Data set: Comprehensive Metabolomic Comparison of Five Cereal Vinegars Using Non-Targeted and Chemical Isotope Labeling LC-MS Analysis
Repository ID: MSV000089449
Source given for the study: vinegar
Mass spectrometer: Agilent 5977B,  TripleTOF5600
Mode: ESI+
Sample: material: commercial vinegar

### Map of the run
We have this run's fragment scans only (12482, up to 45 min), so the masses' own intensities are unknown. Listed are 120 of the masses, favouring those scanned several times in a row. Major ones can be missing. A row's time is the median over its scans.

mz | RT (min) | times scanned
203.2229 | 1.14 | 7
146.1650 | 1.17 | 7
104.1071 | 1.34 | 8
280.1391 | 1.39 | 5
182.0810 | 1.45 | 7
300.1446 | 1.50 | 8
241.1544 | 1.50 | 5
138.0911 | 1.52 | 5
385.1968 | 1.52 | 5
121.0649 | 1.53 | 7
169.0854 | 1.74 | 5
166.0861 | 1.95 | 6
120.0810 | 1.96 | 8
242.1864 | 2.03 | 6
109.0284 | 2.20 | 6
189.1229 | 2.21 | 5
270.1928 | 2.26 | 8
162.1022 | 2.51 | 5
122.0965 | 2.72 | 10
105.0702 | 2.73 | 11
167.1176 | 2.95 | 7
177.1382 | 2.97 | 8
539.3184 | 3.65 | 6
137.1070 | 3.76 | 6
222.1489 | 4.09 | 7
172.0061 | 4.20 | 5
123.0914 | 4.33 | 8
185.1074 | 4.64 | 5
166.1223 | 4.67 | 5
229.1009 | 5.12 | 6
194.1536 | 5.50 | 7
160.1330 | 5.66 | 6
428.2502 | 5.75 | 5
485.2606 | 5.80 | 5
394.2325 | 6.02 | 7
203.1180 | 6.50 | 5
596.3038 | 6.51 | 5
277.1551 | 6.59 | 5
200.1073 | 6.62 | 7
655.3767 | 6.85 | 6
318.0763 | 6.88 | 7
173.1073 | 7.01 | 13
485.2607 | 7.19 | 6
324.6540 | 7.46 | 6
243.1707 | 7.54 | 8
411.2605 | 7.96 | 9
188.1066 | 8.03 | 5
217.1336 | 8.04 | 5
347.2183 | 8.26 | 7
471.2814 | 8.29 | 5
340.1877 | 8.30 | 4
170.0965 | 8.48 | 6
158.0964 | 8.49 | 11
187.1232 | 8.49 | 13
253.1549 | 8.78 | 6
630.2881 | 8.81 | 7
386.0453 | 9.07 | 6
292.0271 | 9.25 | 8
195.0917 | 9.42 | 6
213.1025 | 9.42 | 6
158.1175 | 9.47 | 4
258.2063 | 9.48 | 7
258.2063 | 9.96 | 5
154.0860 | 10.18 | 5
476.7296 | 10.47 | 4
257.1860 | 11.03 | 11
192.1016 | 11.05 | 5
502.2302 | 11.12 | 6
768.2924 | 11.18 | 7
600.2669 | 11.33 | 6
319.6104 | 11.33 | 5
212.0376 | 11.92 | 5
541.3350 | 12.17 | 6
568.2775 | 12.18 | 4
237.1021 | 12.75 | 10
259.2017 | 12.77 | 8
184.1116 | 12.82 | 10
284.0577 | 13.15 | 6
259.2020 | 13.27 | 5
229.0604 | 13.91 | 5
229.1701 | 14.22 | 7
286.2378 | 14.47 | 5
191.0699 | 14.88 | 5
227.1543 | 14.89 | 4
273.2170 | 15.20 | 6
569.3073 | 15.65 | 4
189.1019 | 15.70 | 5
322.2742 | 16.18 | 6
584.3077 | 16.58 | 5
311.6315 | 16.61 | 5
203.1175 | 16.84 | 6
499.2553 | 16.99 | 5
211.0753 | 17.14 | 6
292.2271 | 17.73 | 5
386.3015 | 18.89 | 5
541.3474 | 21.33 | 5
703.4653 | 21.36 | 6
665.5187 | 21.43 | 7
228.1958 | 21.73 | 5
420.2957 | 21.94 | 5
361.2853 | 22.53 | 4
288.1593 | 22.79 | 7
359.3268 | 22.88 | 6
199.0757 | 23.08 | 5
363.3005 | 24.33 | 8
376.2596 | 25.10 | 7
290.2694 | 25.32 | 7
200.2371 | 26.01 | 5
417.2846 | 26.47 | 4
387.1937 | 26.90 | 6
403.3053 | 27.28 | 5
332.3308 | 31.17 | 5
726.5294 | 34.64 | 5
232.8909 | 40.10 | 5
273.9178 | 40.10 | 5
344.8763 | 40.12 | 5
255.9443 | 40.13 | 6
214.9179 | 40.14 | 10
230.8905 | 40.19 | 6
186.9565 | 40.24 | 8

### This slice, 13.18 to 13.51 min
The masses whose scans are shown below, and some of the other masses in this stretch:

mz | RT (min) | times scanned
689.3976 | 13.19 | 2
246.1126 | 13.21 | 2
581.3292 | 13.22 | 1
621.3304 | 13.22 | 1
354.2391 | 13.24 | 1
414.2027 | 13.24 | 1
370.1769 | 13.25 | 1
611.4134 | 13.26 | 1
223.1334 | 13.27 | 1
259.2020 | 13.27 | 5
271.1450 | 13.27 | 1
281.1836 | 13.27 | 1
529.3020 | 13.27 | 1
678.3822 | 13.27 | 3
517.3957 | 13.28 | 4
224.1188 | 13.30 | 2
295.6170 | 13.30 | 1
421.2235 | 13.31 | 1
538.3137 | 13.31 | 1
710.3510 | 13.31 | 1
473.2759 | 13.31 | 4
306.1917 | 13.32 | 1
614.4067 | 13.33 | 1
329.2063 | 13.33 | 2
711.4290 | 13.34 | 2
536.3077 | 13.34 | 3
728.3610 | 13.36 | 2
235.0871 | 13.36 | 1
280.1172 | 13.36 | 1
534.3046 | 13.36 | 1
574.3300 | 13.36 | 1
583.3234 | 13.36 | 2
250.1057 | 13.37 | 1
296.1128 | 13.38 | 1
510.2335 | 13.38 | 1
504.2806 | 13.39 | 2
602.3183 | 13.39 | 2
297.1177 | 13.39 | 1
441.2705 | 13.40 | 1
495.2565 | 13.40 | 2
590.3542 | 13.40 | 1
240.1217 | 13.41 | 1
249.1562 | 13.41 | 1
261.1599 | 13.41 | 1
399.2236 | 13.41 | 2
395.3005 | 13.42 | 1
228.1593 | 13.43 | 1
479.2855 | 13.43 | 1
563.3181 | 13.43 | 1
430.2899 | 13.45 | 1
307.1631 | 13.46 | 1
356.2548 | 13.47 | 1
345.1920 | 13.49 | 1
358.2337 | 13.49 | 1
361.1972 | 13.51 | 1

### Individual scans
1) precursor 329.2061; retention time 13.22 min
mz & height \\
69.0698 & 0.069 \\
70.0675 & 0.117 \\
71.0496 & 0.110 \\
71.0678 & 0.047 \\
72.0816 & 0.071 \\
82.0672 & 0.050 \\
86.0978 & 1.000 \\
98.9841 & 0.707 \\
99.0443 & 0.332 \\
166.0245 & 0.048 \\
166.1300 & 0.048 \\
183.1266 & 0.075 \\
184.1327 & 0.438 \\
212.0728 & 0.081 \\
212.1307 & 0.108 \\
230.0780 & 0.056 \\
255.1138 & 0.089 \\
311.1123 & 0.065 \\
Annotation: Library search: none. No confident formula. By mass alone: 72.0816 C4H10N+, 69.0698 C5H9+.

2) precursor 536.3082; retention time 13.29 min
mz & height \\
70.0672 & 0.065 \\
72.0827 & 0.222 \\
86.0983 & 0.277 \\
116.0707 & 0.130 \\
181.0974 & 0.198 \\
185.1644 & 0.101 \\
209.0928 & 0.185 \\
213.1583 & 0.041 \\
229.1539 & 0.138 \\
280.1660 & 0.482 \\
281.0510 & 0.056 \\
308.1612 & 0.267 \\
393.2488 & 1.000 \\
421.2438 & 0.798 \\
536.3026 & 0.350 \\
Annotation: C26H42N5O7+; most likely C26H41N5O7 as [M+H]+. No structure assigned.
Ranked candidates for C26H41N5O7 [M+H]+:
  CCC(C)C(NC(=O)C(NC(=O)C1CCCN1C(=O)C1CCC(=O)N1)C(C)C)C(=O)N1CCCC1C(=O)O (in silico): 0.11
  something else: 0.89
Peaks:
  116.0707 C5H10NO2+
  181.0974 C9H13N2O2+
  185.1644 C10H21N2O+
  209.0928 C10H13N2O3+
  280.1660 C14H22N3O3+
  281.0510 C10H9N4O6+
  308.1612 C15H22N3O4+
  393.2488 C20H33N4O4+
  421.2438 C21H33N4O5+

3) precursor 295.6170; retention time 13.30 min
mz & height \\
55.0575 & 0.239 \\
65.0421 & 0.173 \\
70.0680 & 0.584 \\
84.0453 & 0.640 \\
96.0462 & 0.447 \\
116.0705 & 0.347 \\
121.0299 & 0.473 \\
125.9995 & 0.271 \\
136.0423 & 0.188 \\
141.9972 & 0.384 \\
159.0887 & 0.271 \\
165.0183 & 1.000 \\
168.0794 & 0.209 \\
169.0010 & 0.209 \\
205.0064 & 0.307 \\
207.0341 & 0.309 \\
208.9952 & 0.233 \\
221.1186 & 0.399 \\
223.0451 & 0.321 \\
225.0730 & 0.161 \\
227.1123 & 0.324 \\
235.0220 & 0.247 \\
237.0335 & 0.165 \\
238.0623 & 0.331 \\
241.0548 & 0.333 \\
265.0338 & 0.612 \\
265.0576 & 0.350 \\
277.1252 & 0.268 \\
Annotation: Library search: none. No confident formula. By mass alone: 84.0453 C4H6NO+. Possible markers: 84.0453 (glutamate or glutamine fragment).

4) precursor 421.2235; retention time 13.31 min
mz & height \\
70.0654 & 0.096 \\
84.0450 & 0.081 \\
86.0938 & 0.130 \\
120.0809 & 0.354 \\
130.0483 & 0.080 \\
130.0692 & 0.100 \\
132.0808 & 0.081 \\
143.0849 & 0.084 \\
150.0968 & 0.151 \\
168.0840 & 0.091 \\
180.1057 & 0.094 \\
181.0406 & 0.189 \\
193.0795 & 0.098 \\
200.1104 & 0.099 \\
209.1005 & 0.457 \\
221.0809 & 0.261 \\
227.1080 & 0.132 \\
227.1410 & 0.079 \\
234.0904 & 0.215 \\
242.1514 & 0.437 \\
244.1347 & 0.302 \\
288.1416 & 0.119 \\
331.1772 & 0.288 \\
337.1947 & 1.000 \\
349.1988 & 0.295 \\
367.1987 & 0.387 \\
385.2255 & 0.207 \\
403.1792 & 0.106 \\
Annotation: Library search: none. No confident formula. By mass alone: 132.0808 C9H10N+, 120.0809 C8H10N+, 84.0450 C4H6NO+, 70.0654 C4H8N+. Possible markers: 120.0809 (phenylalanine immonium).

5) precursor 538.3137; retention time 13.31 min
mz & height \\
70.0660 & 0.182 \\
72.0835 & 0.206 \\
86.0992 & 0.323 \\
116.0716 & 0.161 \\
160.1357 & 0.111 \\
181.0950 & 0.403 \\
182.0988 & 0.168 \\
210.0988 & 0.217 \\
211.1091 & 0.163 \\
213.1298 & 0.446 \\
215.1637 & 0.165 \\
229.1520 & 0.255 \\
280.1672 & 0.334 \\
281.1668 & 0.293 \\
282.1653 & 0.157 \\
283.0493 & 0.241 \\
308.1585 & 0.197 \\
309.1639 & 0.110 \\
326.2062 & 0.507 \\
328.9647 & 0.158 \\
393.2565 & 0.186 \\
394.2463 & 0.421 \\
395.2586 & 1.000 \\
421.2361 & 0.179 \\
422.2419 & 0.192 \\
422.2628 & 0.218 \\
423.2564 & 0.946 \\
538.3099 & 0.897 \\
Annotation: Best ion formula, uncertain: C26H42N5O7+. The selected precursor is its M+2 isotope peak.

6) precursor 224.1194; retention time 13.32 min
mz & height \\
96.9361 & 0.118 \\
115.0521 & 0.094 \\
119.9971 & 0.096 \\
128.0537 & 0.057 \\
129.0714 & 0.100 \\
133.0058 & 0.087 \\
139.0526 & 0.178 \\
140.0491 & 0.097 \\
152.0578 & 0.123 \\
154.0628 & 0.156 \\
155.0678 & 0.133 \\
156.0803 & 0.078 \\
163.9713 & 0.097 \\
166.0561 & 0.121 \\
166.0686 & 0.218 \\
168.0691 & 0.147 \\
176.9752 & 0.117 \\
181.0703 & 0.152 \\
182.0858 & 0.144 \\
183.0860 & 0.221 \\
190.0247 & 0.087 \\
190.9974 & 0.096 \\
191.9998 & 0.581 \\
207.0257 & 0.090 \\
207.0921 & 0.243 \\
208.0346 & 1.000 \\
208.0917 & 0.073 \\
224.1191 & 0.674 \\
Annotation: Best ion formula, uncertain: C14H14N3+. Much of the strong signal is not assigned to this ion.

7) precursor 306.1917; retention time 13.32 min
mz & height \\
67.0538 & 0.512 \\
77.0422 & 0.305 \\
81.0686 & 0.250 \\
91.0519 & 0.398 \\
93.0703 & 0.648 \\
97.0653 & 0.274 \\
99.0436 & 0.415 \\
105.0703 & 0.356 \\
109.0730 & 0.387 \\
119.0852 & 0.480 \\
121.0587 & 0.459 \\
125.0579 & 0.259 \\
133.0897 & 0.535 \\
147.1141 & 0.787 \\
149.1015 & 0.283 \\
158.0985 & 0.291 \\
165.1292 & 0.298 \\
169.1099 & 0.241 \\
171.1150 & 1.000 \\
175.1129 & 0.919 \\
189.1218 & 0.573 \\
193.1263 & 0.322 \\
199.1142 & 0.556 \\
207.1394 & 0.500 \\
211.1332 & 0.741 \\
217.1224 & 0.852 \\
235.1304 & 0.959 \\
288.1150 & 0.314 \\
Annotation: Best ion formula, uncertain: C14H28NO6+. The call may need more than this one scan.

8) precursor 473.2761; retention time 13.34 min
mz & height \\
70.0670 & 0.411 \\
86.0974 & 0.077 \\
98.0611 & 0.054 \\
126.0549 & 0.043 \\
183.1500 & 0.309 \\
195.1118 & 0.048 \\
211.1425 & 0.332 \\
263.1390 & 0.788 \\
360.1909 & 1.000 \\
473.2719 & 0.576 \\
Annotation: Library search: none. No confident formula. By mass alone: 98.0611 C5H8NO+, 86.0974 C5H12N+.

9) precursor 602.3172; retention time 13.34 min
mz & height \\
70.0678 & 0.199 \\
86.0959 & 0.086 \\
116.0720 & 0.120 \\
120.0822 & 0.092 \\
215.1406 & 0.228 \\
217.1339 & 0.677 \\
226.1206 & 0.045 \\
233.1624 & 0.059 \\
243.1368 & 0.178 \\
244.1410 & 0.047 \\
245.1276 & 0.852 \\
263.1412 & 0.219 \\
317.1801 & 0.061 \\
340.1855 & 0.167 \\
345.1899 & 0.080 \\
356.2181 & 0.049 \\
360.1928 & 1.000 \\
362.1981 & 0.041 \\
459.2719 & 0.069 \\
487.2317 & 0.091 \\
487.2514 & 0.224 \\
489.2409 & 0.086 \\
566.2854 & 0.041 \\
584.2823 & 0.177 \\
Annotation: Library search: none. No confident formula. By mass alone: 120.0822 C8H10N+, 116.0720 C5H10NO2+, 86.0959 C5H12N+.

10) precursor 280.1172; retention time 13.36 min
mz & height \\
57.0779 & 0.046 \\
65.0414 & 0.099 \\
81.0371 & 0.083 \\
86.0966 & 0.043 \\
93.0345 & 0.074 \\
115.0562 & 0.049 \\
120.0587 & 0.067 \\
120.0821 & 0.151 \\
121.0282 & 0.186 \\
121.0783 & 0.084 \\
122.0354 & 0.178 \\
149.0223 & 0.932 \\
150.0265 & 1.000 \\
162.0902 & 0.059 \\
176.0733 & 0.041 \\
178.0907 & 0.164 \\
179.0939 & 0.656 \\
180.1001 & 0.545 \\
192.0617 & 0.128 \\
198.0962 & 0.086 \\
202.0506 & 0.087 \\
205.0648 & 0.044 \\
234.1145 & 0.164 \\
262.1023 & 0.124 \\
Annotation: C14H18NO5+; most likely C14H17NO5 as [M+H]+. No structure assigned.

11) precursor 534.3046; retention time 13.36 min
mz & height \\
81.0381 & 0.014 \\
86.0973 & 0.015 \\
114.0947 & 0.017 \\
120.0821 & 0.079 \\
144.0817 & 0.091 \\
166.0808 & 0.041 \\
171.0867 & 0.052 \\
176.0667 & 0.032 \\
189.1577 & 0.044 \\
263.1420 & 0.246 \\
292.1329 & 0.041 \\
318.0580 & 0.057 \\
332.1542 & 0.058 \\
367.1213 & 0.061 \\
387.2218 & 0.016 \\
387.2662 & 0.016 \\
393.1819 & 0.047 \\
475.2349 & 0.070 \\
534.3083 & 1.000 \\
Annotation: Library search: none. No confident formula. Mass differences fit C3H9N to 475.2349. By mass alone: 144.0817 C10H10N+, 120.0821 C8H10N+, 86.0973 C5H12N+. Possible markers: 120.0821 (phenylalanine immonium).

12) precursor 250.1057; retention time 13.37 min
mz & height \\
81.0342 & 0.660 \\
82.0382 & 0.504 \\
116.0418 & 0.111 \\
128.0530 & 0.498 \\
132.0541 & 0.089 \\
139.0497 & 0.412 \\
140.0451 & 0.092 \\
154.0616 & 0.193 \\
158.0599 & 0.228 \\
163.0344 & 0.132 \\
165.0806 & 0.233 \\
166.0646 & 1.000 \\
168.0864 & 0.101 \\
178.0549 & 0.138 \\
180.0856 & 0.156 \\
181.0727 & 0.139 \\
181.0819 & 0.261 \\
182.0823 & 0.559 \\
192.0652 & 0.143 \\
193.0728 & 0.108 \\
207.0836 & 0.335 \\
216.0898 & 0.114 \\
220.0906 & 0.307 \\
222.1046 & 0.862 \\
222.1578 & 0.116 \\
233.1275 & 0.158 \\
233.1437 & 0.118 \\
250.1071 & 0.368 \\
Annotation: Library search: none. No confident formula. By mass alone: 81.0342 C5H5O+.

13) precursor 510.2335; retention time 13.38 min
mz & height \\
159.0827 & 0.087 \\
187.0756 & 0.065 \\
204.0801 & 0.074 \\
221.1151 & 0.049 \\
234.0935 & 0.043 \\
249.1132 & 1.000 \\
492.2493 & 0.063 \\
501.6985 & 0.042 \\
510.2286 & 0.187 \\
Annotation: Best ion formula, uncertain: C25H36NO10+.
Peaks:
  187.0756 C12H11O2+
  204.0801 C15H10N+
  234.0935 C16H12NO+
  249.1132 C14H17O4+

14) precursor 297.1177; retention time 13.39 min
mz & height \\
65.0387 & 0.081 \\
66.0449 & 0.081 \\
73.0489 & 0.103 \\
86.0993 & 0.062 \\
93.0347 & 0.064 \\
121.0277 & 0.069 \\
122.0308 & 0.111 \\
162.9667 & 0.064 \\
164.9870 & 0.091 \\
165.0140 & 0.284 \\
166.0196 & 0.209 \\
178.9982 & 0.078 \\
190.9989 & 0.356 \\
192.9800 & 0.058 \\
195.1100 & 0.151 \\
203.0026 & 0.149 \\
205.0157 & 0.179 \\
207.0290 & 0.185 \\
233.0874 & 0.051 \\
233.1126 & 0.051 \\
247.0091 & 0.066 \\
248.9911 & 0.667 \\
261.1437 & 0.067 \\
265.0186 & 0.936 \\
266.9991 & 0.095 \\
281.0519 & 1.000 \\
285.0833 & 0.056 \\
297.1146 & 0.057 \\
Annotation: Best ion formula, uncertain: C14H18NO6+. The selected precursor is its M+1 isotope peak.

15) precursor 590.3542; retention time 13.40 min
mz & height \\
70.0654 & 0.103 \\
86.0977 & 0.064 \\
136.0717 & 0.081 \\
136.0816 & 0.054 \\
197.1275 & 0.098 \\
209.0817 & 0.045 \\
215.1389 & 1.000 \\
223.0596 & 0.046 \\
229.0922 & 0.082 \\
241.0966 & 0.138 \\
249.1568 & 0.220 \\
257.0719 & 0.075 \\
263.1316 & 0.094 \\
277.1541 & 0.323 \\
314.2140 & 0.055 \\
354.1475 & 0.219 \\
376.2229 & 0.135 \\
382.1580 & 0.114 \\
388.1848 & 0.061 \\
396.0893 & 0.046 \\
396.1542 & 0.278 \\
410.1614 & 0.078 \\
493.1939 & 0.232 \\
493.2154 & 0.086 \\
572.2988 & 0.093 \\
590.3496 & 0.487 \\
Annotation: Best ion formula, uncertain: C30H48N5O7+.
Peaks:
  70.0654 C4H8N+
  86.0977 C5H12N+
  136.0717 C3H10N3O3+
  215.1389 C10H19N2O3+
  229.0922 C8H13N4O4+
  249.1568 C9H21N4O4+
  257.0719 C17H9N2O+
  314.2140 C20H28NO2+
  354.1475 C21H22O5+•
  376.2229 C20H30N3O4+
  388.1848 C15H26N5O7+
  396.1542 C16H22N5O7+
  590.3496 precursor

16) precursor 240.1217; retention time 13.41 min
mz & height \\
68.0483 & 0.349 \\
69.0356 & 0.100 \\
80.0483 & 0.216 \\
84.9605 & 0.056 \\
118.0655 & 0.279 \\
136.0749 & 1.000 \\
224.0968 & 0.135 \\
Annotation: C10H19NNaO4+; most likely C10H19NO4 as [M+Na]+. No structure assigned. Class: Carboxylic acids and derivatives. This ion alone may not settle the call.
Peaks:
  68.0483 C2H7NNa+
  80.0483 C3H7NNa+
  118.0655 C8H8N+
  136.0749 C8H10NO+

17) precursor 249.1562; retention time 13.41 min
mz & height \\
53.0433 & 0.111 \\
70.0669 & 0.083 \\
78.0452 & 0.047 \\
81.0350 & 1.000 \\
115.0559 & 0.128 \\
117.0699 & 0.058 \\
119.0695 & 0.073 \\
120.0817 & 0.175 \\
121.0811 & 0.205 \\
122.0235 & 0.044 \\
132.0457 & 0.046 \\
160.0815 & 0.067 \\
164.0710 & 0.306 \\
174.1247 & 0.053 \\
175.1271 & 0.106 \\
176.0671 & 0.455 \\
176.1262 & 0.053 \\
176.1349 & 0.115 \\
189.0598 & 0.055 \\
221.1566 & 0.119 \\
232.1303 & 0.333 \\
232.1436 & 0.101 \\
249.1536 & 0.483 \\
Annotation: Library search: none. No confident formula. Mass differences fit NH3 to 232.1303.

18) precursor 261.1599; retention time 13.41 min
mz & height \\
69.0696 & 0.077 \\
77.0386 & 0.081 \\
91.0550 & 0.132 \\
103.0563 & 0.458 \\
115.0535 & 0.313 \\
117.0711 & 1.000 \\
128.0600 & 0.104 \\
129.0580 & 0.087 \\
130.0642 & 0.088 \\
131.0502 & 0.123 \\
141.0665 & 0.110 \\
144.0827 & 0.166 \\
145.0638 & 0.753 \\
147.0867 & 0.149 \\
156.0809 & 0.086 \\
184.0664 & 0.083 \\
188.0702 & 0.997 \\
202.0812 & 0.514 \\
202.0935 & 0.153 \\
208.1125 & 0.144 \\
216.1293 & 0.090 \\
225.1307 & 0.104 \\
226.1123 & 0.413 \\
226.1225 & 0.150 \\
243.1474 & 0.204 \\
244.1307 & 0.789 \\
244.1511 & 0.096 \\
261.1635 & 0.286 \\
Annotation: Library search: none. No confident formula. Mass differences fit H2O + NH3 to 226.1225. By mass alone: 156.0809 C11H10N+, 117.0711 C9H9+, 91.0550 C7H7+, 77.0386 C6H5+, 69.0696 C5H9+.

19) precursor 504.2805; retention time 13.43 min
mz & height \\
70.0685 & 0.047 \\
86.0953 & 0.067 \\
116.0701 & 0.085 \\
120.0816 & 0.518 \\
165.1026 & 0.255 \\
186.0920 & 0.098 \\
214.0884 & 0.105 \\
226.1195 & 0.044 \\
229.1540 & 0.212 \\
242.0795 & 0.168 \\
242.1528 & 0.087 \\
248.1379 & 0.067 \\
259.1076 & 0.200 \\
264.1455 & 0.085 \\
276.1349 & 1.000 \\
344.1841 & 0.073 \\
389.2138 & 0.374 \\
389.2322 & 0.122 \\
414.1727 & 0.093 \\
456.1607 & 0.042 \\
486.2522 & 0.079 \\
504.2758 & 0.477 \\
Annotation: C25H38N5O6+; most likely C25H37N5O6 as [M+H]+. No structure assigned. Class: Carboxylic acids and derivatives.
Peaks:
  116.0701 C5H10NO2+
  120.0816 C8H10N+
  165.1026 C9H13N2O+
  186.0920 C12H12NO+
  226.1195 C10H16N3O3+
  259.1076 C14H15N2O3+
  276.1349 C14H18N3O3+
  344.1841 C15H26N3O6+

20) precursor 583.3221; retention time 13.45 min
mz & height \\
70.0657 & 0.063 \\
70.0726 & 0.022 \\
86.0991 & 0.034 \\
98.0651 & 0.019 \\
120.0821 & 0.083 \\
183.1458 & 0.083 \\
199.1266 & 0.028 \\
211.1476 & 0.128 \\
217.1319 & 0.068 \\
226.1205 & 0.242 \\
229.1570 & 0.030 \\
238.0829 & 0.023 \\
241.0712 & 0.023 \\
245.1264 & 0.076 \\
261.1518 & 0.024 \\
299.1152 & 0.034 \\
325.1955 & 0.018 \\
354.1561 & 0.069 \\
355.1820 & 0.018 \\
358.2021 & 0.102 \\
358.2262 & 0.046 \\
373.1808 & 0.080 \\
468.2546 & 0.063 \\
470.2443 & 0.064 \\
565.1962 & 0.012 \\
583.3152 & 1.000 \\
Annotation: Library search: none. No confident formula. By mass alone: 120.0821 C8H10N+, 70.0657 C4H8N+. Possible markers: 120.0821 (phenylalanine immonium), 70.0657 (proline immonium).

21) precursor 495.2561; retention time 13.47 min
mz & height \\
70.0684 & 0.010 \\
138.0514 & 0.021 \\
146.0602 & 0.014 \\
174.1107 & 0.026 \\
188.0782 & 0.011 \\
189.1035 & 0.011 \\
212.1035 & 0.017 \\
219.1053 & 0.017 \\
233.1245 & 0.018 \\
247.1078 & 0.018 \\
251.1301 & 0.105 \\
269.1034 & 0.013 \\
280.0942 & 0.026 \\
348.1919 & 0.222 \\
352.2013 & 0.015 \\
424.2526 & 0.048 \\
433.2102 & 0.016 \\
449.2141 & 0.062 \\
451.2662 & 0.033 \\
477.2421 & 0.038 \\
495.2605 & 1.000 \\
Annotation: C25H36N4NaO5+; most likely C25H36N4O5 as [M+Na]+. No structure assigned. This ion alone may not settle the call.
Peaks:
  146.0602 C9H8NO+
  189.1035 C11H13N2O+
  212.1035 C9H14N3O3+
  233.1245 C8H17N4O4+
  247.1078 C13H15N2O3+
  433.2102 C24H30N2NaO4+ (loss of CH6N2O)
  449.2141 C23H30N4NaO4+ (loss of C2H6O)
  451.2662 C24H36N4NaO3+ (loss of CO2)
  495.2605 precursor

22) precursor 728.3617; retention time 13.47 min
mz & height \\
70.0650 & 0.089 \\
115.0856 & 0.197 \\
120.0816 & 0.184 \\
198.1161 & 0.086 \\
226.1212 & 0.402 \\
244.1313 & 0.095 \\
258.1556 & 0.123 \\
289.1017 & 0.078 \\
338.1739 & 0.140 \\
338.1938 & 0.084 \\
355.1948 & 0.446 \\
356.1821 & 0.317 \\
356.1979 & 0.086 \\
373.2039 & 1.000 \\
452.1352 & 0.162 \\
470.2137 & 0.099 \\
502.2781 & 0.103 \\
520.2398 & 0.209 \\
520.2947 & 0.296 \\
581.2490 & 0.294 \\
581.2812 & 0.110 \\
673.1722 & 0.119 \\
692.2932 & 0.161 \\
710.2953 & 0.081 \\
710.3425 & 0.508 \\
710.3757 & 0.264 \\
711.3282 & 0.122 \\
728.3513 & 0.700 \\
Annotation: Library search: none. No confident formula. By mass alone: 120.0816 C8H10N+, 70.0650 C4H8N+. Possible markers: 120.0816 (phenylalanine immonium).

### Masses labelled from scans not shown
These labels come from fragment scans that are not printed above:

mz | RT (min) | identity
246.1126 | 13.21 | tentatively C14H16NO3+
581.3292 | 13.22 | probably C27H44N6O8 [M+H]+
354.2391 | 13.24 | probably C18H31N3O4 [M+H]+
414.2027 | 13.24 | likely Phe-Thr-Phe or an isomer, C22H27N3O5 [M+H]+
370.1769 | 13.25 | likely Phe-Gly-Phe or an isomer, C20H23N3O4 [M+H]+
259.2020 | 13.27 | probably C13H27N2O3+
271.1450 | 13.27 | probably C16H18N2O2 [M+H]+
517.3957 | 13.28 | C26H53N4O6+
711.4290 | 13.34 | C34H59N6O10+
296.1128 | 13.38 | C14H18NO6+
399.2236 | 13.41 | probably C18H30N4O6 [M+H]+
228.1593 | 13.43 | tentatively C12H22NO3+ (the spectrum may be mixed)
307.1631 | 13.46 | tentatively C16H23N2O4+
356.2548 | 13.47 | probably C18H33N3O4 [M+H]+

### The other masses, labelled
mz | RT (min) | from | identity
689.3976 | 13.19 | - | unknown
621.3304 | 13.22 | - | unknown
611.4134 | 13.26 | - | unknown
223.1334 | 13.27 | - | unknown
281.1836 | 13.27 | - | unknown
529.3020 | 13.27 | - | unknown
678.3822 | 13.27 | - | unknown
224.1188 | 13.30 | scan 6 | tentatively C14H14N3+ (the spectrum may be mixed)
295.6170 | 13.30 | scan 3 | unknown
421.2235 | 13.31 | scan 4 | unknown
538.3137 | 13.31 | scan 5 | perhaps an isotope peak of C26H42N5O7+
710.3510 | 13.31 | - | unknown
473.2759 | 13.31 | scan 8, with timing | probably [M+H]+ of the molecule that gives 495.2565 (C25H36N4O5)
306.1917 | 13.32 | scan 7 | tentatively C14H28NO6+
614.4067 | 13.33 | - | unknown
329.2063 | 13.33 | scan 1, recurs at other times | unknown (perhaps background, or a peak's tail)
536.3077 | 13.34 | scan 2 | probably C26H41N5O7 [M+H]+
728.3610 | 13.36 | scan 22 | unknown
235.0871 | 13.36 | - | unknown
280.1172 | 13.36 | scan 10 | probably C14H17NO5 [M+H]+
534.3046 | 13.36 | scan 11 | unknown
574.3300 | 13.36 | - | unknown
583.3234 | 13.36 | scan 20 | unknown
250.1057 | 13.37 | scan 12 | unknown
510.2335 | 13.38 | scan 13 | tentatively C25H36NO10+
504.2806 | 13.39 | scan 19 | probably C25H37N5O6 [M+H]+
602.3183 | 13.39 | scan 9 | unknown
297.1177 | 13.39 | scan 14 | perhaps an isotope peak of C14H18NO6+
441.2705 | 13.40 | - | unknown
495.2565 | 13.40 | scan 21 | probably C25H36N4O5 [M+Na]+
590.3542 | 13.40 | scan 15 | tentatively C30H48N5O7+
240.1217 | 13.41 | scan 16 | probably C10H19NO4 [M+Na]+
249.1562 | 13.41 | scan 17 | unknown
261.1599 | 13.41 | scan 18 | unknown
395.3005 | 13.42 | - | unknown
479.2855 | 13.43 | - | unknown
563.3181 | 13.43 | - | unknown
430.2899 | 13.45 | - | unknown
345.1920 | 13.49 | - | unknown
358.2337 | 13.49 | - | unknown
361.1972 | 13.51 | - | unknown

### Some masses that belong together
- At 13.40 min, 2 masses probably come from one molecule, C25H36N4O5: 495.2565 [M+Na]+ and 473.2759 [M+H]+.